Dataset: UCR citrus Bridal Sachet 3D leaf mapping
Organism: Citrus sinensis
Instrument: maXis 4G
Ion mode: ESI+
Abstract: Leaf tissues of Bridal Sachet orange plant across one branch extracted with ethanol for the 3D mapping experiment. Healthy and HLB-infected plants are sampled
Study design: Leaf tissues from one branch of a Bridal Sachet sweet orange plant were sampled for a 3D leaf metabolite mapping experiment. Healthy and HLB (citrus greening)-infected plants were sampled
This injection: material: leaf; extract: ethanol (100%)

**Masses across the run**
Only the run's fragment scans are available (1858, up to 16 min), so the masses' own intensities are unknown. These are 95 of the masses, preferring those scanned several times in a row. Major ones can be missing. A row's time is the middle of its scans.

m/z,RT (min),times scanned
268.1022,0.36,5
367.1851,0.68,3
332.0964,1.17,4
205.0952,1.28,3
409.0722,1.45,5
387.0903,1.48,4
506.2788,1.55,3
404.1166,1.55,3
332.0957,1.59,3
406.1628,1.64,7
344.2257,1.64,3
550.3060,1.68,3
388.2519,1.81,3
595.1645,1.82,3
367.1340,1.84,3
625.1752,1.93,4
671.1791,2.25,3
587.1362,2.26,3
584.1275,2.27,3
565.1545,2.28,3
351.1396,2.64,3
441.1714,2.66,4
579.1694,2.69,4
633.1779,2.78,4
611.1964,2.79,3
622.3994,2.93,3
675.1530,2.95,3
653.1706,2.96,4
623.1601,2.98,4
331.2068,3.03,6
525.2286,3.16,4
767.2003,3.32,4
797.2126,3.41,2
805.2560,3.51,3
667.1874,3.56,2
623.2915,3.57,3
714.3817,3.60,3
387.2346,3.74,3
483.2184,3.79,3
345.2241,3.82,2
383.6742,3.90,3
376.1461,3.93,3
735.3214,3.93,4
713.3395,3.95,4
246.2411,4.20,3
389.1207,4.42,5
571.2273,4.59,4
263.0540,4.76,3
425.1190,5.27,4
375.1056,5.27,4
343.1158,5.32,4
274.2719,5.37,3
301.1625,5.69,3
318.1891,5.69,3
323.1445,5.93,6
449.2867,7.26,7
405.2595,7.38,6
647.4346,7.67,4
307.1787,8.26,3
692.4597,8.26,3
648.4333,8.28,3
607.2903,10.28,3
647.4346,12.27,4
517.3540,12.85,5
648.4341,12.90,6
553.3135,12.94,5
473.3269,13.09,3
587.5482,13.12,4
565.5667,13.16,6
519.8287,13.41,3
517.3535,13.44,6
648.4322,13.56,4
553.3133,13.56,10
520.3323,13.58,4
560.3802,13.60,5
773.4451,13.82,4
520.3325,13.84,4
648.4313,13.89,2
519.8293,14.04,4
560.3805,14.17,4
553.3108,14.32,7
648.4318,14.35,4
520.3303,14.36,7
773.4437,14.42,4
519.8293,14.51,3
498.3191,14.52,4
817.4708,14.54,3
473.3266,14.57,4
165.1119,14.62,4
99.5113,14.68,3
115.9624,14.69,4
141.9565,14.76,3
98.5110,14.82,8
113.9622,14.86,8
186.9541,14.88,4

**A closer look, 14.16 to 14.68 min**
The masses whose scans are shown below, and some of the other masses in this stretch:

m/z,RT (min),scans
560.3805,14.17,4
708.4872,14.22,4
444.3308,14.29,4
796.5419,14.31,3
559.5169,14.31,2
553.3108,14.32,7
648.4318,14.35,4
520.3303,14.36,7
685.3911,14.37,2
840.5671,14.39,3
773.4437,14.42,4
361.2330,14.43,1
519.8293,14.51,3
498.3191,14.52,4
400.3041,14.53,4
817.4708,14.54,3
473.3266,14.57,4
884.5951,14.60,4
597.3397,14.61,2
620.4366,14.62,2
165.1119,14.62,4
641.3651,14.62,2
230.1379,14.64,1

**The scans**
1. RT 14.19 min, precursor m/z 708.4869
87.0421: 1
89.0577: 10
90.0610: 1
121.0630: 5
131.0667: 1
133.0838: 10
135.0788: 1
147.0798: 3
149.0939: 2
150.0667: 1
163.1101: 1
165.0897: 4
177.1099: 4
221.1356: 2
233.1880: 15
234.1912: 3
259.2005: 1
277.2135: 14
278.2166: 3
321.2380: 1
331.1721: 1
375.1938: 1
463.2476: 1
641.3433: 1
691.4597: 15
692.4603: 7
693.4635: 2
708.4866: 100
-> The ion is C36H70NO12+. Estimated probability 0.98.
Assigned peaks:
- 708.4866 precursor
- 692.4603 C35H66NO12+ loss of CH4
- 691.4597 C36H67O12+ loss of NH3
- 463.2476 C22H39O10+
- 375.1938 C25H27O3+
- 331.1721 C16H27O7+
- 277.2135 C18H29O2+
- 233.1880 C16H25O+
- 221.1356 C10H21O5+
- 177.1099 C8H17O4+
- 165.0897 C10H13O2+
- 163.1101 C11H15O+
- 147.0798 C10H11O+
- 135.0788 C9H11O+
- 121.0630 C8H9O+

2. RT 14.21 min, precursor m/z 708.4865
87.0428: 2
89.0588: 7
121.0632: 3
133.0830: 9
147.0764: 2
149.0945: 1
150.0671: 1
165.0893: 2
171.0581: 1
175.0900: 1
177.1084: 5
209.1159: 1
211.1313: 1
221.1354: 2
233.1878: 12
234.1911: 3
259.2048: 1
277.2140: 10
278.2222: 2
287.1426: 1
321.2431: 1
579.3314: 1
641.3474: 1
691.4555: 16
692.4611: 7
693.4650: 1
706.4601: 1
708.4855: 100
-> The ion is C36H70NO12+. Estimated probability 0.98.
Assigned peaks:
- 708.4855 precursor
- 691.4555 C36H67O12+ loss of NH3
- 579.3314 C28H51O12+ loss of C8H19N
- 321.2431 C20H33O3+
- 287.1426 C21H19O+
- 277.2140 C18H29O2+
- 259.2048 C18H27O+
- 233.1878 C16H25O+
- 221.1354 C10H21O5+
- 211.1313 C12H19O3+
- 209.1159 C12H17O3+
- 165.0893 C10H13O2+
- 149.0945 C10H13O+
- 121.0632 C8H9O+
- 89.0588 C4H9O2+
- 87.0428 C4H7O2+

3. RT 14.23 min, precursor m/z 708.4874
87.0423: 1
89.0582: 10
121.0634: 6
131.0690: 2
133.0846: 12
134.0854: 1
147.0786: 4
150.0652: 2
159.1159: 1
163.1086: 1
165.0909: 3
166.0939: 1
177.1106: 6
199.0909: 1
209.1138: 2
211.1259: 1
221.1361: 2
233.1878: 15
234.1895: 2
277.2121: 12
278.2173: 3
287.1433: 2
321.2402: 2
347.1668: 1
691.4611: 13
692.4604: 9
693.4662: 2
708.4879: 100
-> The ion is C36H70NO12+. Estimated probability 0.98.
Assigned peaks:
- 708.4879 precursor
- 692.4604 C35H66NO12+ loss of CH4
- 691.4611 C36H67O12+ loss of NH3
- 347.1668 C16H27O8+
- 321.2402 C20H33O3+
- 287.1433 C21H19O+
- 233.1878 C16H25O+
- 221.1361 C10H21O5+
- 177.1106 C8H17O4+
- 165.0909 C10H13O2+
- 159.1159 C12H15+
- 147.0786 C10H11O+
- 133.0846 C6H13O3+
- 131.0690 C6H11O3+
- 121.0634 C8H9O+
- 89.0582 C4H9O2+
- 87.0423 C4H7O2+

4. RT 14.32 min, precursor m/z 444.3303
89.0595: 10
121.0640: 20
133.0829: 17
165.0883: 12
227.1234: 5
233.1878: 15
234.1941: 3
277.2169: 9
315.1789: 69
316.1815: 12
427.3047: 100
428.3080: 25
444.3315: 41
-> [M+NH4]+ of C24H42O6, probably CC(C)(C)CC(C)(C)c1ccc(OCCOCCOCCOCCOCCO)cc1. Estimated probability 0.75. Class: Benzene and substituted derivatives.
Assigned peaks:
- 444.3315 precursor
- 427.3047 C24H43O6+ loss of NH3
- 315.1789 C16H27O6+ from *c1ccc(OCCOCCOCCOCCOCCO)cc1
- 233.1878 C16H25O+ from *CCOc1ccc(C(C)(C)CC(C)(C)C)cc1
- 121.0640 C8H9O+
Possible structures for C24H42O6 [M+NH4]+ (probability):
- CC(C)(C)CC(C)(C)c1ccc(OCCOCCOCCOCCOCCO)cc1 75%
- CCCCCC(C)(C)c1ccc(OCCOCCOCCOCCOCCO)cc1 5%
- not listed 20%

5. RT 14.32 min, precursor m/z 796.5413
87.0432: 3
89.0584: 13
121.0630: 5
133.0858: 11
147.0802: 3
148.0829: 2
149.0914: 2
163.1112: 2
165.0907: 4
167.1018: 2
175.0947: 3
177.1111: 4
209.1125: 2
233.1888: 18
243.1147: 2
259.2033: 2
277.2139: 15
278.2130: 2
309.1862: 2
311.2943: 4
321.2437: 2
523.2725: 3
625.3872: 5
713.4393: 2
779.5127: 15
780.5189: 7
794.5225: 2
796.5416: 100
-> Likely formula C40H74O14 ([M+NH4]+, ion C40H78NO14+). Estimated probability 0.91.
Assigned peaks:
- 796.5416 precursor
- 779.5127 C40H75O14+ loss of NH3
- 523.2725 C24H43O12+
- 311.2943 C20H39O2+
- 309.1862 C21H25O2+
- 278.2130 C17H28NO2+
- 277.2139 C18H29O2+
- 259.2033 C18H27O+
- 243.1147 C19H15+
- 233.1888 C16H25O+
- 177.1111 C8H17O4+
- 175.0947 C8H15O4+
- 165.0907 C10H13O2+
- 163.1112 C11H15O+
- 147.0802 C10H11O+
- 133.0858 C6H13O3+
- 121.0630 C8H9O+
- 89.0584 C4H9O2+
- 87.0432 C4H7O2+
Possible structures for C40H74O14 [M+NH4]+ (probability):
- Triton X-100.13, CC(C)(C)CC(C)(C)c1ccc(OCCOCCOCCOCCOCCOCCOCCOCCOCCOCCOCCOCCOCCO)cc1 50%
- CCCCCCCCc1ccc(OCCOCCOCCOCCOCCOCCOCCOCCOCCOCCOCCOCCOCCO)cc1 11%
- not listed 39%

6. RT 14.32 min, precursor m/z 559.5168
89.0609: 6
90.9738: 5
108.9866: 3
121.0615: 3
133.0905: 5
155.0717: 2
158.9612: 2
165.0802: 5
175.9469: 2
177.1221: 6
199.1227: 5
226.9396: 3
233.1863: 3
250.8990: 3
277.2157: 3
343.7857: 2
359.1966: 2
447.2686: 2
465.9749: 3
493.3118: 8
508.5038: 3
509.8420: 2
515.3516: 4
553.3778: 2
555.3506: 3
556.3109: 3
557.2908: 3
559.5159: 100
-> Small ions: 89.0609 C4H9O2+. Often a marker: 89.0609 (polyethylene glycol unit); isomers are possible.

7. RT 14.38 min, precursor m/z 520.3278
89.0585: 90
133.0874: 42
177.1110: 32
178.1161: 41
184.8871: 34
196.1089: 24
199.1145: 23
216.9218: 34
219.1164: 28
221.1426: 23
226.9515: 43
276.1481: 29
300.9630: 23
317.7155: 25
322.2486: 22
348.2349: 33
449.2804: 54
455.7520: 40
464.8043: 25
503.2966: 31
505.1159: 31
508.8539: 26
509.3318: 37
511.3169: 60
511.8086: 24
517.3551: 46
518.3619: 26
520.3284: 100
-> Tentative composition C22H50NO12+. This scan alone may not settle the call.

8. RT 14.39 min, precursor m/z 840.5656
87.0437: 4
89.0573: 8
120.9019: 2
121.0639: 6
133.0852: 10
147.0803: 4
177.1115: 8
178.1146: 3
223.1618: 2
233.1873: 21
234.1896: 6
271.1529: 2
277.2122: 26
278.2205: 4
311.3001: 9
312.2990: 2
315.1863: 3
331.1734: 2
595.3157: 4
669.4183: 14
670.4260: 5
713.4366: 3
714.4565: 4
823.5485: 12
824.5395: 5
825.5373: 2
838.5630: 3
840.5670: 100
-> The ion is C42H82NO15+. This scan alone may not settle the call.

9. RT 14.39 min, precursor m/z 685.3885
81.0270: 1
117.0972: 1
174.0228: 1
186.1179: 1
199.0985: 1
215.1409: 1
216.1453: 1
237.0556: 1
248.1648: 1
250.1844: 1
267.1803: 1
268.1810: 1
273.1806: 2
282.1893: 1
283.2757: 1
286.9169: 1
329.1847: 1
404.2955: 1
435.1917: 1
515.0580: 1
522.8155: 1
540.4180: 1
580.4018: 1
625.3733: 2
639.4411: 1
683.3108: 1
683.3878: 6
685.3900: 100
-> The ion is C34H62KO11+. Another ion of the same compound would help confirm this.

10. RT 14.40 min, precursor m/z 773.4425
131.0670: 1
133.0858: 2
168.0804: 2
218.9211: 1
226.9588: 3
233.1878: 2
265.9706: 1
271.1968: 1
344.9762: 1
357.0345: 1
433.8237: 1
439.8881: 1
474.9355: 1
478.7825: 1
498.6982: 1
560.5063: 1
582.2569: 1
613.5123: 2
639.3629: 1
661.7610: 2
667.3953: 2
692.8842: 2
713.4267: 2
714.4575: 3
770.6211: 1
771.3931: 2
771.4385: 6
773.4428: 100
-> Tentative composition C41H66NaO12+.

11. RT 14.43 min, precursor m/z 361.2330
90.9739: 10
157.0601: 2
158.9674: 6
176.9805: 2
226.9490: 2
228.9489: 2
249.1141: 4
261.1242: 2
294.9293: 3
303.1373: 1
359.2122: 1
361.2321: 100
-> Tentative composition C20H34NaO4+. This scan alone may not settle the call.

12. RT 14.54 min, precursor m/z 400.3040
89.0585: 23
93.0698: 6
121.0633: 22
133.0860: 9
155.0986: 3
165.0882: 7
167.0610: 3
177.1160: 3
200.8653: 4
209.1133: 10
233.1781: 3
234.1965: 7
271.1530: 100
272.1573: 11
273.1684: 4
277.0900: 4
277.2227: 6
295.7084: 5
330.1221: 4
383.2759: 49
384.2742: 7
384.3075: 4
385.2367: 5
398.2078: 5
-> Tentatively Triton X-45(n=4), CC(C)(C)CC(C)(C)c1ccc(OCCOCCOCCOCCO)cc1 (C22H38O5, [M+NH4]+). Estimated probability 0.54. Class: Benzene and substituted derivatives.
Assigned peaks:
- 384.2742 C21H38NO5+ loss of CH4
- 383.2759 C22H39O5+ loss of NH3
- 271.1530 C14H23O5+ loss of C8H19N
- 121.0633 C8H9O+
- 93.0698 C7H9+
Possible structures for C22H38O5 [M+NH4]+ (probability):
- Triton X-45(n=4), CC(C)(C)CC(C)(C)c1ccc(OCCOCCOCCOCCO)cc1 54%
- not listed 46%

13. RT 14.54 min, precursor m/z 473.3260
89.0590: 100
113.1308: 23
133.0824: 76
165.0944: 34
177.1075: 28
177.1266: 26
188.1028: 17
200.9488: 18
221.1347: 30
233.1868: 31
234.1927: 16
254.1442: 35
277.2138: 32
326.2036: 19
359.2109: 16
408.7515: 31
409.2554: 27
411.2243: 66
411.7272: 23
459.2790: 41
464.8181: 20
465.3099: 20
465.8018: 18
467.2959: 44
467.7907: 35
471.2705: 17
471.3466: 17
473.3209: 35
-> Small ions: 113.1308 C8H17+, 89.0590 C4H9O2+. Often a marker: 89.0590 (polyethylene glycol unit); isomers are possible.

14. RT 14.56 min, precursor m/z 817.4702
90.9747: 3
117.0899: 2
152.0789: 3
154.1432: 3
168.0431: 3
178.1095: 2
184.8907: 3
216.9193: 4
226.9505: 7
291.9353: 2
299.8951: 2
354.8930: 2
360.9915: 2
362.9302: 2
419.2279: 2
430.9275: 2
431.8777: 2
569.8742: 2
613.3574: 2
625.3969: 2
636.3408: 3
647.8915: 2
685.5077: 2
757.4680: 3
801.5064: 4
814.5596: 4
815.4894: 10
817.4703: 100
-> The ion is C40H74KO14+. Another ion of the same compound would help confirm this.

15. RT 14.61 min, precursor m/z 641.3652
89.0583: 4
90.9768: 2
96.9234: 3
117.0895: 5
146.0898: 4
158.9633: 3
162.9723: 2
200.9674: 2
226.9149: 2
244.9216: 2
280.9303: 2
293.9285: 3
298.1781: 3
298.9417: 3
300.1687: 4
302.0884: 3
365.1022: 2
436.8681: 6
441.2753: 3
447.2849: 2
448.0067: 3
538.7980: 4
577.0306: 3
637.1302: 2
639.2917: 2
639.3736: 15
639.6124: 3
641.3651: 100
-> The ion is C32H58KO10+. Another ion of the same compound would help confirm this.

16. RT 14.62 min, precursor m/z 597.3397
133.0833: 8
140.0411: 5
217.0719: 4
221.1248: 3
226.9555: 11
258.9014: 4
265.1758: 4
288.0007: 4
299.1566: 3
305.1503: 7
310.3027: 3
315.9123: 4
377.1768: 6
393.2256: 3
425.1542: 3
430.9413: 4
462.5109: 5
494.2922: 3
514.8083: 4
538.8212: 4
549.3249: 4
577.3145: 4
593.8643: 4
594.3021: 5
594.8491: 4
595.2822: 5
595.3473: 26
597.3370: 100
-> The ion is C30H54KO9+. Another ion of the same compound would help confirm this.

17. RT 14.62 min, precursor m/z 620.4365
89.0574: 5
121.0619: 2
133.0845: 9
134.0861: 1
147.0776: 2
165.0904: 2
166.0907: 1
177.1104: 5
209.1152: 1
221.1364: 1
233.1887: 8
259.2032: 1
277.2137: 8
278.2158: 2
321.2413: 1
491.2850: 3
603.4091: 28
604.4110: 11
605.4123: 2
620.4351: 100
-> Tentatively Igepal CA, CC(C)(C)CC(C)(C)c1ccc(OCCOCCOCCOCCOCCOCCOCCOCCOCCO)cc1 (C32H58O10, [M+NH4]+). Estimated probability 0.59. Class: Benzene and substituted derivatives.
Assigned peaks:
- 620.4351 precursor
- 603.4091 C32H59O10+ loss of NH3
- 491.2850 C24H43O10+ loss of C8H19N
- 321.2413 C20H33O3+
- 277.2137 C18H29O2+
- 233.1887 C16H25O+
- 221.1364 C10H21O5+
- 209.1152 C12H17O3+
- 177.1104 C8H17O4+
- 165.0904 C10H13O2+
- 133.0845 C6H13O3+
Possible structures for C32H58O10 [M+NH4]+ (probability):
- Igepal CA, CC(C)(C)CC(C)(C)c1ccc(OCCOCCOCCOCCOCCOCCOCCOCCOCCO)cc1 59%
- CCCCCCCCc1ccc(OCCOCCOCCOCCOCCOCCOCCOCCOCCO)cc1 13%
- not listed 28%

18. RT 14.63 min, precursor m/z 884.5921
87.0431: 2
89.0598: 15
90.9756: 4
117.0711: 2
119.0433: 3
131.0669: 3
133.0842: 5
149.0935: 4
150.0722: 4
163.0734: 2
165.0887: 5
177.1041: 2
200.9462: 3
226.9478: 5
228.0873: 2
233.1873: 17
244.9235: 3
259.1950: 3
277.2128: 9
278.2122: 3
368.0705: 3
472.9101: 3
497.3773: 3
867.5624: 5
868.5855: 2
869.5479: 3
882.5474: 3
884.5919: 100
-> Mass differences fit NH3 to 867.5624. Small ions: 89.0598 C4H9O2+, 87.0431 C4H7O2+. Often a marker: 89.0598 (polyethylene glycol unit); isomers are possible.

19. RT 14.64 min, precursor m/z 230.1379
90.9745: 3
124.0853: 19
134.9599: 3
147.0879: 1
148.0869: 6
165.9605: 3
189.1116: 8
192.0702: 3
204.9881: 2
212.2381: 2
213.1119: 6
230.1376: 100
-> The ion is C12H16N5+. This scan alone may not settle the call. Estimated probability 0.95.
Assigned peaks:
- 230.1376 precursor
- 213.1119 C12H13N4+ loss of NH3
- 189.1116 C10H13N4+ loss of C2H3N
- 148.0869 C8H10N3+ loss of C4H6N2
- 124.0853 C6H10N3+ loss of C6H6N2

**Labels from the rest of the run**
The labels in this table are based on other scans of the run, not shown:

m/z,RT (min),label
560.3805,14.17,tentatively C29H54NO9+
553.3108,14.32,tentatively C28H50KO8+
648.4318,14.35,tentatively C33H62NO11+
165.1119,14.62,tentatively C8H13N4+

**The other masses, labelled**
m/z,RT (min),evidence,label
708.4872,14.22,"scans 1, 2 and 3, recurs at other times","C36H70NO12+ (perhaps background, or a peak's tail)"
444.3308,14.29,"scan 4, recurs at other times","likely CC(C)(C)CC(C)(C)c1ccc(OCCOCCOCCOCCOCCO)cc1, C24H42O6 [M+NH4]+, usually a lab contaminant (perhaps background, or a peak's tail)"
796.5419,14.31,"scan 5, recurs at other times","probably C40H74O14 [M+NH4]+ (perhaps background, or a peak's tail)"
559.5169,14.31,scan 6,unknown
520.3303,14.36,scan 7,tentatively C22H50NO12+
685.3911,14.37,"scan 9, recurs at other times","probably C34H62KO11+ (perhaps background, or a peak's tail)"
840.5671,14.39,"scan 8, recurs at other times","probably C42H82NO15+ (perhaps background, or a peak's tail)"
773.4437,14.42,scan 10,tentatively C41H66NaO12+
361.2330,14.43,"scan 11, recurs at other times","tentatively C20H34NaO4+ (perhaps background, or a peak's tail)"
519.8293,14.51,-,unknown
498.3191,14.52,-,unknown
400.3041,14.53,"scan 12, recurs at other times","tentatively Triton X-45(n=4), C22H38O5 [M+NH4]+, usually a lab contaminant (perhaps background, or a peak's tail)"
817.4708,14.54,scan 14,probably C40H74KO14+
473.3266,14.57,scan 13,unknown
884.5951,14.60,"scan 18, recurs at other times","unknown (perhaps background, or a peak's tail)"
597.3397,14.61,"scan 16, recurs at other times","probably C30H54KO9+ (perhaps background, or a peak's tail)"
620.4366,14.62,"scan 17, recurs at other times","tentatively Igepal CA, C32H58O10 [M+NH4]+, usually a lab contaminant (perhaps background, or a peak's tail)"
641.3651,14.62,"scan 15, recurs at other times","probably C32H58KO10+ (perhaps background, or a peak's tail)"
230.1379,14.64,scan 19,probably C12H16N5+